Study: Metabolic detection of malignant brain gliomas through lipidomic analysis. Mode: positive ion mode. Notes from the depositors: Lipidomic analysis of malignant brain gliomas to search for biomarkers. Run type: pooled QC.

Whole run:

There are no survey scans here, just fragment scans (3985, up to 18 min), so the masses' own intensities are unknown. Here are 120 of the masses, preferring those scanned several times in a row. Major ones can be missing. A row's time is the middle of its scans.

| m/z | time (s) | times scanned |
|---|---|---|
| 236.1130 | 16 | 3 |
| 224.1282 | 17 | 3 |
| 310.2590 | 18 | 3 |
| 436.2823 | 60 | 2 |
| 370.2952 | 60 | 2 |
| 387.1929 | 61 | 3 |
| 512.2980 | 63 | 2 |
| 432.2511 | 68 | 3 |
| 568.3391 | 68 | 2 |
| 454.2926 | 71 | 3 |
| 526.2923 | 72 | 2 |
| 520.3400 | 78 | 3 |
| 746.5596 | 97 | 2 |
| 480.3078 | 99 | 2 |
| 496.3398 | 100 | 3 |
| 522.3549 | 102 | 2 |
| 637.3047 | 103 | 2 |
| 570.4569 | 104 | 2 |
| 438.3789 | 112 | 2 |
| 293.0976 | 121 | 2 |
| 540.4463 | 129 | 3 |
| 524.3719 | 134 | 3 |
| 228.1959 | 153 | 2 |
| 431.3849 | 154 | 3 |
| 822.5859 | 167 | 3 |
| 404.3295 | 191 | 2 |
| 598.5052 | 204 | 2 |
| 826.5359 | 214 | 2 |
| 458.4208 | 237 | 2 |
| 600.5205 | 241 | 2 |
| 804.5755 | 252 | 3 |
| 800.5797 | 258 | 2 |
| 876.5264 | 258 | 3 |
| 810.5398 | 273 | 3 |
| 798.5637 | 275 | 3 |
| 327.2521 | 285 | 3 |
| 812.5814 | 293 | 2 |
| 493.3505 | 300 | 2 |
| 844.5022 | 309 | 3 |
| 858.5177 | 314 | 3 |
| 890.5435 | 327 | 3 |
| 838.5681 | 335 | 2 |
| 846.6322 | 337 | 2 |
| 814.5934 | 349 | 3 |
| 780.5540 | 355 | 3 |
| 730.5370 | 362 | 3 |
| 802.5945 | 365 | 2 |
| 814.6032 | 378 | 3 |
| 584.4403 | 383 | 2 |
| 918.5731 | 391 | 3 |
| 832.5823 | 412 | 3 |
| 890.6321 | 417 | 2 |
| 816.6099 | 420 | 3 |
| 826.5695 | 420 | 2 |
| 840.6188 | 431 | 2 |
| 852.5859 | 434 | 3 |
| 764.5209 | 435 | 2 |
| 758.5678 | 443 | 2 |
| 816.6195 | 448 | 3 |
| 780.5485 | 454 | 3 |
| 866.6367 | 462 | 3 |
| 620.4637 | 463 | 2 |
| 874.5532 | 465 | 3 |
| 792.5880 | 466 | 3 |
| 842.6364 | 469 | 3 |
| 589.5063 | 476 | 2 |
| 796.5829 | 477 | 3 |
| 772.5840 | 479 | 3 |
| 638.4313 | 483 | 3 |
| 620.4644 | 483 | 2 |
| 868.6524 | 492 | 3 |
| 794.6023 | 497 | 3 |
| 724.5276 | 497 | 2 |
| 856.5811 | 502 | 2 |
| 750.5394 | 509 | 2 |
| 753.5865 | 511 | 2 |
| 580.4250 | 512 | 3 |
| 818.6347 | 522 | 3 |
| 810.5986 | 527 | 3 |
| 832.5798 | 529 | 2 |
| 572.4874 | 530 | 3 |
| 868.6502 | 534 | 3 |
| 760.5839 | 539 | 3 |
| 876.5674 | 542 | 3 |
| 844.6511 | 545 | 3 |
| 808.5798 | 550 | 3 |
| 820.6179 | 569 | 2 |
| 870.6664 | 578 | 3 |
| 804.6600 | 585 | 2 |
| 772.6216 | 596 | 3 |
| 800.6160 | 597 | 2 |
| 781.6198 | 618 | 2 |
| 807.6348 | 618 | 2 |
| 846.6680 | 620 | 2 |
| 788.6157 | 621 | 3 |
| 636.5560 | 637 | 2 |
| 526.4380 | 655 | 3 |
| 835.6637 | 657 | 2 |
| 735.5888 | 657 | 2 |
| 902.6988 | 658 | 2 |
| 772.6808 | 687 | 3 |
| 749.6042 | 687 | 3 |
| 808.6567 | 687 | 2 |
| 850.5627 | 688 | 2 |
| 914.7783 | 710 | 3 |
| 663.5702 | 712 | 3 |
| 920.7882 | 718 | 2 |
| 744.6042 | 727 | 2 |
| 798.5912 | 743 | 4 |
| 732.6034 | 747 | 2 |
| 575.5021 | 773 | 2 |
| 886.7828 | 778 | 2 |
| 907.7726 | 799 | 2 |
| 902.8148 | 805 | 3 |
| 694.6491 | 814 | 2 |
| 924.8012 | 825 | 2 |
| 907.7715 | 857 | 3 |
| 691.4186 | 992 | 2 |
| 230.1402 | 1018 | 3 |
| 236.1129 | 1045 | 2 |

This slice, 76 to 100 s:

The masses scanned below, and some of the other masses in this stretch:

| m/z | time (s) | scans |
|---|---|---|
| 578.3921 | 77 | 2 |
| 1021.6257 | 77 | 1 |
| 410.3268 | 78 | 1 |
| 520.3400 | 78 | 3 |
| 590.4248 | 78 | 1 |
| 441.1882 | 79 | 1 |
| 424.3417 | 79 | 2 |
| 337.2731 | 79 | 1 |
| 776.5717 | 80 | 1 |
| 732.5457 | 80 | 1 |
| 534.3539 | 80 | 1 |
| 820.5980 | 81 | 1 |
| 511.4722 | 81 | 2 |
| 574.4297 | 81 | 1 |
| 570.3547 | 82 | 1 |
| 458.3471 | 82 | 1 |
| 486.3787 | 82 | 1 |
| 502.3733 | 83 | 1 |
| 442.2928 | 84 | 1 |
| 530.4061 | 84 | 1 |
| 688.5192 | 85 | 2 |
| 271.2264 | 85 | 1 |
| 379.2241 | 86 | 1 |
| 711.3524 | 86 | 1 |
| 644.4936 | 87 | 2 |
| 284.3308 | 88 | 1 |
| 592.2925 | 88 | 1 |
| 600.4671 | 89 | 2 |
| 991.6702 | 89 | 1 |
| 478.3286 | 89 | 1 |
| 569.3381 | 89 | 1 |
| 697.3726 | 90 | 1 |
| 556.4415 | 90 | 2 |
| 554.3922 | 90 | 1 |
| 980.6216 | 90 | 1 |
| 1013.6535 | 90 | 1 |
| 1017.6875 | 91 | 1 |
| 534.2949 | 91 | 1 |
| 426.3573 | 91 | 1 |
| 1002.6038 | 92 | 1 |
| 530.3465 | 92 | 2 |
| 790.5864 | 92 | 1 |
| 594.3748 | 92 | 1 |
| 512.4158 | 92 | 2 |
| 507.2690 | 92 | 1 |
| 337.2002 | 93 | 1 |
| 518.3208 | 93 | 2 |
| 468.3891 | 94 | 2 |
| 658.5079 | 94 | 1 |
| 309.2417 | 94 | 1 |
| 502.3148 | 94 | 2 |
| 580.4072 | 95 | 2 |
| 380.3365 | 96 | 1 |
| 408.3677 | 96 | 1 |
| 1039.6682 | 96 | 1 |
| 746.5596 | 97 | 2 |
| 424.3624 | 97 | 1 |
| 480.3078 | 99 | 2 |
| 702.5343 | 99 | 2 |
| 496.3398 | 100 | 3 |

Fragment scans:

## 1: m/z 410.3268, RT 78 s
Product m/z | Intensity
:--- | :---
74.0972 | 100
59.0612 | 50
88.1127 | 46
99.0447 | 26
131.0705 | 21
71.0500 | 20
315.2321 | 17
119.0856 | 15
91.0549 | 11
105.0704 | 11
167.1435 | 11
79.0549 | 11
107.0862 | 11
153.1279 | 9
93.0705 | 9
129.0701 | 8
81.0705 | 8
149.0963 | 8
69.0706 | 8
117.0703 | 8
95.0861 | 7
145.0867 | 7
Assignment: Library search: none. No formula scored well. By mass alone: 119.0856 C9H11+, 88.1127 C5H14N+, 74.0972 C4H12N+, 71.0500 C4H7O+, 59.0612 C2H7N2+.

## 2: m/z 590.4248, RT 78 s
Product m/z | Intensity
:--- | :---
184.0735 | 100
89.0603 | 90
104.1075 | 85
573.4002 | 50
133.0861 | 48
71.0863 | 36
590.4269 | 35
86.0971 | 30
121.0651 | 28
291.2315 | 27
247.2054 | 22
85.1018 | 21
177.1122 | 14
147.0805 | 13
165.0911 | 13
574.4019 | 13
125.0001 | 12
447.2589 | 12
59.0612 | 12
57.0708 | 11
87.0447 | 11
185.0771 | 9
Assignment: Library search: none. No formula scored well. Neutral losses: NH3 to 573.4002. By mass alone: 104.1075 C5H14NO+, 89.0603 C4H9O2+, 86.0971 C5H12N+, 85.1018 C6H13+, 71.0863 C5H11+. Possible markers: 104.1075 (choline), 89.0603 (polyethylene glycol unit).

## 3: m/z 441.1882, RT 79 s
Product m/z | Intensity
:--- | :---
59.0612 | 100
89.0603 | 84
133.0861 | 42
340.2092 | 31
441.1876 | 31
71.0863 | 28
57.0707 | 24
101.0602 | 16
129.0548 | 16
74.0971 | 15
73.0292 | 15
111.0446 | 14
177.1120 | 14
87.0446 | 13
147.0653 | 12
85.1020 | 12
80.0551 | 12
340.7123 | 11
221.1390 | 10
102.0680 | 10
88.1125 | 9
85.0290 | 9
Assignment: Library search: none. No formula scored well. By mass alone: 89.0603 C4H9O2+, 74.0971 C4H12N+, 71.0863 C5H11+, 59.0612 C2H7N2+, 57.0707 C4H9+. Possible markers: 89.0603 (polyethylene glycol unit).

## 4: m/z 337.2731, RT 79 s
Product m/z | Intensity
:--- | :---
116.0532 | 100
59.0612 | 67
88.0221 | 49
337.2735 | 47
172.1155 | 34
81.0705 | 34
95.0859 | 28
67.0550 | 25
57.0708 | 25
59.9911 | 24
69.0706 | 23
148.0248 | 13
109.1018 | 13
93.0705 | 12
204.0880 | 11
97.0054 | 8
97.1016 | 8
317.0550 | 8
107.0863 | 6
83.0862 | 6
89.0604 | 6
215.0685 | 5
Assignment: Ion formula probably C21H37O3+. A better scan would help confirm this. Much of the strong signal is not assigned to this ion.

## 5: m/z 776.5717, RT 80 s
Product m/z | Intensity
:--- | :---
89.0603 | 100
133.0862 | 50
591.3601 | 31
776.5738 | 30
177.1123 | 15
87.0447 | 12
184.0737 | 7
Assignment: Assigned ions: 591.3601 C26H55O14+, 177.1123 C8H17O4+, 133.0862 C6H13O3+, 89.0603 C4H9O2+, 87.0447 C4H7O2+. Ion formula probably C38H82NO14+. Estimated probability 0.50.
Ranked candidates for C38H78O14 [M+NH4]+:
  CCCCCCCCCCCCOCCOCCOCCOCCOCCOCCOCCOCCOCCOCCOCCOCCOCCO, p=42%
  something else, p=58%

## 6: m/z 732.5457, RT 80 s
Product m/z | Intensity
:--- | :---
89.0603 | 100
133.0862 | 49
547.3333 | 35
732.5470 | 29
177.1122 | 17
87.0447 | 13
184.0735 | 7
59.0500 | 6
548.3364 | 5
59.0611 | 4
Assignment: [M+NH4]+ of C36H74O13; a weak lead is CCCCCCCCCCCCOCCOCCOCCOCCOCCOCCOCCOCCOCCOCCOCCOCCO or something close to it. Estimated probability 0.57.

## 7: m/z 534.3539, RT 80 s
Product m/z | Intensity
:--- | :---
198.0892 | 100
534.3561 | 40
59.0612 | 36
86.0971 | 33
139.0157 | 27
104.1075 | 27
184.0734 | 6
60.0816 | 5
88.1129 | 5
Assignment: Ion formula probably C27H53NO7P+. Estimated probability 0.61.
Ranked candidates for C27H53NO7P [M]+:
  CCCCCC=CCC=CCCCCCCCC(=O)OCC(O)COP(=O)(OC)OCC[N+](C)(C)C (in silico), p=10%
  CCCCCC=CCC=CCCCCCCCC(=O)OC(CO)COP(=O)(OC)OCC[N+](C)(C)C (in silico), p=3%
  something else, p=87%

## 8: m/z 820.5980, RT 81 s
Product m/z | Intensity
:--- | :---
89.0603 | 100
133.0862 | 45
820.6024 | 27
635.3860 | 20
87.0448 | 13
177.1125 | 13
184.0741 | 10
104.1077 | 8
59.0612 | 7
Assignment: Ion formula probably C40H86NO15+. Estimated probability 0.61.
Ranked candidates for C40H82O15 [M+NH4]+:
  CCCCCCCCCCCCOCCOCCOCCOCCOCCOCCOCCOCCOCCOCCOCCOCCOCCOCCO, p=33%
  something else, p=67%

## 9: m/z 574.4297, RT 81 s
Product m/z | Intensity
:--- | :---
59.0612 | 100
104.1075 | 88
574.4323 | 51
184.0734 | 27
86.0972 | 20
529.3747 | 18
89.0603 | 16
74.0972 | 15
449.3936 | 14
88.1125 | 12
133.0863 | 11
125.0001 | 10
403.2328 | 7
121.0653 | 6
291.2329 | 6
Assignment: Ion formula probably C31H60NO8+. A better scan would help confirm this. Estimated probability 0.85.

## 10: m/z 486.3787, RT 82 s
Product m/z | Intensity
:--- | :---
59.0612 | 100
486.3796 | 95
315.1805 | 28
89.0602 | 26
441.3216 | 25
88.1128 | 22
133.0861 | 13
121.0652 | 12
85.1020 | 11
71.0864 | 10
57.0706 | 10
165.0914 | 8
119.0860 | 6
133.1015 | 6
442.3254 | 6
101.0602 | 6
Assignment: Ion formula probably C27H52NO6+. A better scan would help confirm this. Estimated probability 0.82.

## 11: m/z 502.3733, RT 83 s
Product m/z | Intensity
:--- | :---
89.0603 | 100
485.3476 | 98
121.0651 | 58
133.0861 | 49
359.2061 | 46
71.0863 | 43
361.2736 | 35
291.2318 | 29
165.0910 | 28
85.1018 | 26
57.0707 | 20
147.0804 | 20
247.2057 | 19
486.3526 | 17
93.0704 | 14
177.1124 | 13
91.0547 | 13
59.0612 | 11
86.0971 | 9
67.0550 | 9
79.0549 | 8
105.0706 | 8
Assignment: Assigned product ions: 485.3476 C27H49O7+, 359.2061 C18H31O7+, 121.0651 C8H9O+. Ion C27H52NO7+, likely [M+NH4]+ of C27H48O7; structure open. Estimated probability 0.95.
Ranked candidates for C27H48O7 [M+NH4]+:
  CCCCCCC(C)(C)c1ccc(OCCOCCOCCOCCOCCOCCO)cc1, p=21%
  CCCCCCCCCc1ccc(OCCOCCOCCOCCOCCOCCO)cc1, p=14%
  something else, p=65%

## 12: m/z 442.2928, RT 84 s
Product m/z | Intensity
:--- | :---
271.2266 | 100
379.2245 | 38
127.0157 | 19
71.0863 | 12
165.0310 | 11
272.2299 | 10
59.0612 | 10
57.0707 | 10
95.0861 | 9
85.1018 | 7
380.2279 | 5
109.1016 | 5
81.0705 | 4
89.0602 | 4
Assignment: Ion C20H45NO7P+, likely [M+NH4]+ of C20H41O7P; structure open. Estimated probability 0.86.
Ranked candidates for C20H41O7P [M+NH4]+:
  CCCCCCCCCCCCC(=O)OCC(O)COP(=O)(OCC)OCC (in silico), p=16%
  something else, p=84%

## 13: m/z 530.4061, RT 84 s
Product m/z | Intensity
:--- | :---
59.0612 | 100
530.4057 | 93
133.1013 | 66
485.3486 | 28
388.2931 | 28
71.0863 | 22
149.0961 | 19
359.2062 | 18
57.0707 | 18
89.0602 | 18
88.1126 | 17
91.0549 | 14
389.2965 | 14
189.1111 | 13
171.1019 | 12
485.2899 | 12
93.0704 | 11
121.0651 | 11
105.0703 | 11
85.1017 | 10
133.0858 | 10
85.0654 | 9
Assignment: Ion C29H56NO7+, likely [M+NH4]+ of C29H52O7; structure open. A better scan would help confirm this. Estimated probability 0.83.

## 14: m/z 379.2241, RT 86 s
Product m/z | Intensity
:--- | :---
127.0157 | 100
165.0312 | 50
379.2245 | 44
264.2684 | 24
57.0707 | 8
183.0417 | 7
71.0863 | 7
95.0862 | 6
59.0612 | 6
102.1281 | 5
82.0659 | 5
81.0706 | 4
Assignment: Ion formula probably C18H36O6P+. May be an in-source fragment. Estimated probability 0.66.

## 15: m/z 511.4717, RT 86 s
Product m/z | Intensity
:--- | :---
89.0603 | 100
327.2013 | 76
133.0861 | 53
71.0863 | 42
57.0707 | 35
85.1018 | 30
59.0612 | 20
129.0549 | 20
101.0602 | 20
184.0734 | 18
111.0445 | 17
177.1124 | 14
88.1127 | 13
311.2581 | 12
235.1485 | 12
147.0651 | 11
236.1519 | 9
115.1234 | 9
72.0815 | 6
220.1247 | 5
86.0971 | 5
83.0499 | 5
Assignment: Assigned product ions: 129.0549 C6H9O3+, 111.0445 C6H7O2+, 101.0602 C5H9O2+, 85.1018 C6H13+, 71.0863 C5H11+, 57.0707 C4H9+. Ion formula probably C32H63O4+. Estimated probability 0.83.

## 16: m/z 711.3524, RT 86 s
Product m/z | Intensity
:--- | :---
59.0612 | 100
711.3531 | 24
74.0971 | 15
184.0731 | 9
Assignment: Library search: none. No formula scored well. By mass alone: 74.0971 C4H12N+, 59.0612 C2H7N2+.

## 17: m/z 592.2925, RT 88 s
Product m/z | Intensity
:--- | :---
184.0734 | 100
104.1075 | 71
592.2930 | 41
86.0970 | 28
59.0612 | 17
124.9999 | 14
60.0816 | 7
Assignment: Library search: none. No formula scored well. By mass alone: 104.1075 C5H14NO+, 86.0970 C5H12N+, 60.0816 C3H10N+, 59.0612 C2H7N2+. Possible markers: 104.1075 (choline).

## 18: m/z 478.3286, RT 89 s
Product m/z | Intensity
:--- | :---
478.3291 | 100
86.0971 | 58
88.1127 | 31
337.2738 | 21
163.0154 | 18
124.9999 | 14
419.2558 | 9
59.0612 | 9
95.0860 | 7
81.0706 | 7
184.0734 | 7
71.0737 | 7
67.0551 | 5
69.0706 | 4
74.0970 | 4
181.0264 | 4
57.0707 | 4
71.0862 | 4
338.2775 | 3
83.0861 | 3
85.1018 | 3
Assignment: Probably LPC 16:0, C24H50NO7P, as [M+H-H2O]+. Estimated probability 0.77.

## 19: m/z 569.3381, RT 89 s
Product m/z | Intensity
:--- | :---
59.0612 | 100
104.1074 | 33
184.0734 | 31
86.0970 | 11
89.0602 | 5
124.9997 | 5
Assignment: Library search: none. No formula scored well. By mass alone: 104.1074 C5H14NO+, 89.0602 C4H9O2+, 86.0970 C5H12N+, 59.0612 C2H7N2+. Possible markers: 104.1074 (choline).

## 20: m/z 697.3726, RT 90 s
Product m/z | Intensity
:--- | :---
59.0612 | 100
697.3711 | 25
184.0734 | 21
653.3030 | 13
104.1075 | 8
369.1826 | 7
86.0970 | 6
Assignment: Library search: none. No formula scored well. By mass alone: 104.1075 C5H14NO+, 86.0970 C5H12N+, 59.0612 C2H7N2+.

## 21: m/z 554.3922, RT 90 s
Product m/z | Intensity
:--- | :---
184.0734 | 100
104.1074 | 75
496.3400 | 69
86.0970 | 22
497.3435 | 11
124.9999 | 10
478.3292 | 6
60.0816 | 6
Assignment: Ion C26H57N3O7P+, likely [M+NH4]+ of C26H53N2O7P; structure open. Estimated probability 0.72.

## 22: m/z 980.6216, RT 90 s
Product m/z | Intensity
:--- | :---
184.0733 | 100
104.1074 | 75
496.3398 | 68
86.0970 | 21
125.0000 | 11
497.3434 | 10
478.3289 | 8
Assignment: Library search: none. No formula scored well. By mass alone: 104.1074 C5H14NO+, 86.0970 C5H12N+. Possible markers: 104.1074 (choline).

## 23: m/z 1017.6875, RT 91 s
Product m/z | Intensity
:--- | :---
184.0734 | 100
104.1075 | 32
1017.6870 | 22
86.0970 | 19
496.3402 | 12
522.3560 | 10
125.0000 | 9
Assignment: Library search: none. No formula scored well. By mass alone: 104.1075 C5H14NO+, 86.0970 C5H12N+. Possible markers: 104.1075 (choline).

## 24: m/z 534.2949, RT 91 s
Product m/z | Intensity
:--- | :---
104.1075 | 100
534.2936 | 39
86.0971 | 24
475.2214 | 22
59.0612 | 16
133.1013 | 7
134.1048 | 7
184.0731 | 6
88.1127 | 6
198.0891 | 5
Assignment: Probably LPC 16:0, C24H50NO7P, as [M+K]+. Estimated probability 0.83.

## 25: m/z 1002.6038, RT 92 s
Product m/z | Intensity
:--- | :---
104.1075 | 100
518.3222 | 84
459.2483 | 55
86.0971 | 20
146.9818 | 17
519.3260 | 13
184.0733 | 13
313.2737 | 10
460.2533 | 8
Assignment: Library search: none. No formula scored well. By mass alone: 104.1075 C5H14NO+, 86.0971 C5H12N+. Possible markers: 104.1075 (choline).

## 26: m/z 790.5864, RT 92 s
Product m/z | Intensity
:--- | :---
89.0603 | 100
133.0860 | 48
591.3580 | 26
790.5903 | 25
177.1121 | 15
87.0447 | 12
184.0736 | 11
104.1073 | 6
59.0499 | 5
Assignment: Peaks explained: 591.3580 C26H55O14+, 177.1121 C8H17O4+, 133.0860 C6H13O3+, 89.0603 C4H9O2+, 87.0447 C4H7O2+, 59.0499 C3H7O+. Ion C39H84NO14+, likely [M+NH4]+ of C39H80O14; structure open. Estimated probability 0.75. Class: Organooxygen compounds.

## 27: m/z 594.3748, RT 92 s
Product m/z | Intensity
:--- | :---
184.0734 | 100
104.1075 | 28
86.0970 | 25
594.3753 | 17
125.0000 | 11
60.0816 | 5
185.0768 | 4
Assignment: Fragment formulas: 184.0734 C5H15NO4P+, 125.0000 C2H6O4P+, 104.1075 C5H14NO+, 86.0970 C5H12N+. Probably PC 21:1;O, C29H57NO9P, as [M]+. Estimated probability 0.84.

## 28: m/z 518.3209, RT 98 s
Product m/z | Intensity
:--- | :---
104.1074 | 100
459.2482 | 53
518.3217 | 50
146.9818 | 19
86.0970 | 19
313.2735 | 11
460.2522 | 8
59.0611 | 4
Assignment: Appears at about the same time as scan 24, and the two masses fit one molecule, C24H50NO7P, as [M+K]+ there and [M+Na]+ here. C24H50NO7P, seen as [M+Na]+: LPC 16:0. The spectrum gives chain length, not branching or attachment site.

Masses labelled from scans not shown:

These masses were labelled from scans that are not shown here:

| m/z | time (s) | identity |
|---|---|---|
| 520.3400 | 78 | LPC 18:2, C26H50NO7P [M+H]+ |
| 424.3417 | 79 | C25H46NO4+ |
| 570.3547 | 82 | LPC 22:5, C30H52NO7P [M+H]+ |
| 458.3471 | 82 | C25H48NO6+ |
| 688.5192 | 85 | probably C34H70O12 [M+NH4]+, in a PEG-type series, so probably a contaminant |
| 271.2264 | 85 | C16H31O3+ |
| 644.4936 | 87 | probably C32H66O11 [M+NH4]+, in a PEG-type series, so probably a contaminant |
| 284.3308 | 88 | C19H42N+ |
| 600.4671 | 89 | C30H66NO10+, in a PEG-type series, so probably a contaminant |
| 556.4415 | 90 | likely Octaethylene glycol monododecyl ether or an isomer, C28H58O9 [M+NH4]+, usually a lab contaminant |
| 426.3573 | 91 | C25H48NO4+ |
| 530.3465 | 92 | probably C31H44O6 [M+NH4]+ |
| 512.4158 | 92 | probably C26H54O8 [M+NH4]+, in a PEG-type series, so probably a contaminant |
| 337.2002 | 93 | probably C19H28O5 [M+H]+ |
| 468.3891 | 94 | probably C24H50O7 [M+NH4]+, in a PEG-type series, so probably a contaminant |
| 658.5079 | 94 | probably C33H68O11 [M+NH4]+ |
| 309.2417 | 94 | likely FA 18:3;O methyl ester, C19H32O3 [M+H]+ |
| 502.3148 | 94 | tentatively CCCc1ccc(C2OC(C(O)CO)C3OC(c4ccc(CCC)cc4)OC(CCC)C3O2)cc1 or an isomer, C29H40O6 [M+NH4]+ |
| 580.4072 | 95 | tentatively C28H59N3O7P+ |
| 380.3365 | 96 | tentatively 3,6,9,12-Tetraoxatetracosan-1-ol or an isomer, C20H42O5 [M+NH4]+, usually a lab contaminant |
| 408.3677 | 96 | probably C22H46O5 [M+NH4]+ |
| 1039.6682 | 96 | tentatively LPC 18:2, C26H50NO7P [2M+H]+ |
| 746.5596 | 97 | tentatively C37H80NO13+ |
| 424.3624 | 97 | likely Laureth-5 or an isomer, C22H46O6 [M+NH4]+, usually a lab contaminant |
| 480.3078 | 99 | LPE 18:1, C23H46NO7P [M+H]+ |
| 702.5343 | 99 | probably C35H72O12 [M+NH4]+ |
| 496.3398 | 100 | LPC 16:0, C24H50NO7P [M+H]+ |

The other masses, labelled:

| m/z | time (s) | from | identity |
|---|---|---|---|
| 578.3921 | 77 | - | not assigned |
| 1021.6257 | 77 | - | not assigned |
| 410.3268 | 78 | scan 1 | not assigned |
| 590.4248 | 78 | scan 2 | not assigned |
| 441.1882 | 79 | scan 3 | not assigned |
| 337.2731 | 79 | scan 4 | tentatively C21H37O3+ (the spectrum may be mixed) |
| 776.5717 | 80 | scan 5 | tentatively C38H82NO14+, in a PEG-type series, so probably a contaminant |
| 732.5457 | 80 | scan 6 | tentatively CCCCCCCCCCCCOCCOCCOCCOCCOCCOCCOCCOCCOCCOCCOCCOCCO or an isomer, C36H74O13 [M+NH4]+, usually a lab contaminant |
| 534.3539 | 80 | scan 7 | tentatively C27H53NO7P+ |
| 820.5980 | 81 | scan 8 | tentatively C40H86NO15+, in a PEG-type series, so probably a contaminant |
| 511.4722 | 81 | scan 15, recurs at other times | tentatively C32H63O4+ (perhaps background, or a peak's tail) |
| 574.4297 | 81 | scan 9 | tentatively C31H60NO8+ |
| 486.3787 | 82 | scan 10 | tentatively C27H52NO6+ |
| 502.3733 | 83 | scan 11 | probably C27H48O7 [M+NH4]+ |
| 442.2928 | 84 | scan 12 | probably C20H41O7P [M+NH4]+ |
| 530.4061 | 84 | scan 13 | probably C29H52O7 [M+NH4]+ |
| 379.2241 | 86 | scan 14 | tentatively C18H36O6P+ |
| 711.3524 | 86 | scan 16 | not assigned |
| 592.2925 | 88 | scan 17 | not assigned |
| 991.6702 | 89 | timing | probably [2M+H]+ of the molecule that gives 518.3208 (putatively LPC 16:0) |
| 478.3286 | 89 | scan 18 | likely LPC 16:0, C24H50NO7P [M+H-H2O]+ |
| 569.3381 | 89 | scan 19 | not assigned |
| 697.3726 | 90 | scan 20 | not assigned |
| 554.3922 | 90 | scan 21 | probably C26H53N2O7P [M+NH4]+ |
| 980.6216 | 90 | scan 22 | not assigned |
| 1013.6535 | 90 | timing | probably [2M+Na]+ of the molecule that gives 518.3208 (putatively LPC 16:0) |
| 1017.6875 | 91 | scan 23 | not assigned |
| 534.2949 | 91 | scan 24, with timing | probably [M+K]+ of the molecule that gives 518.3208 (putatively LPC 16:0) |
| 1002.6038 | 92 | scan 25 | not assigned |
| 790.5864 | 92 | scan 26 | probably C39H80O14 [M+NH4]+ |
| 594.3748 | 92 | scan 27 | likely PC 21:1;O, C29H57NO9P [M]+ |
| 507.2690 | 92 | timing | probably [M+Na]+ of the molecule that gives 502.3148 (C29H40O6) |
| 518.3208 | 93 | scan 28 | putatively LPC 16:0, C24H50NO7P [M+Na]+ |

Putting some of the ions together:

- At 93 s, 4 masses probably come from one molecule, putatively LPC 16:0 (C24H50NO7P): 518.3208 [M+Na]+, 534.2949 [M+K]+, 991.6702 [2M+H]+ and 1013.6535 [2M+Na]+.
- At 94 s, 2 masses probably come from one molecule, tentatively CCCc1ccc(C2OC(C(O)CO)C3OC(c4ccc(CCC)cc4)OC(CCC)C3O2)cc1 or an isomer (C29H40O6): 502.3148 [M+NH4]+ and 507.2690 [M+Na]+.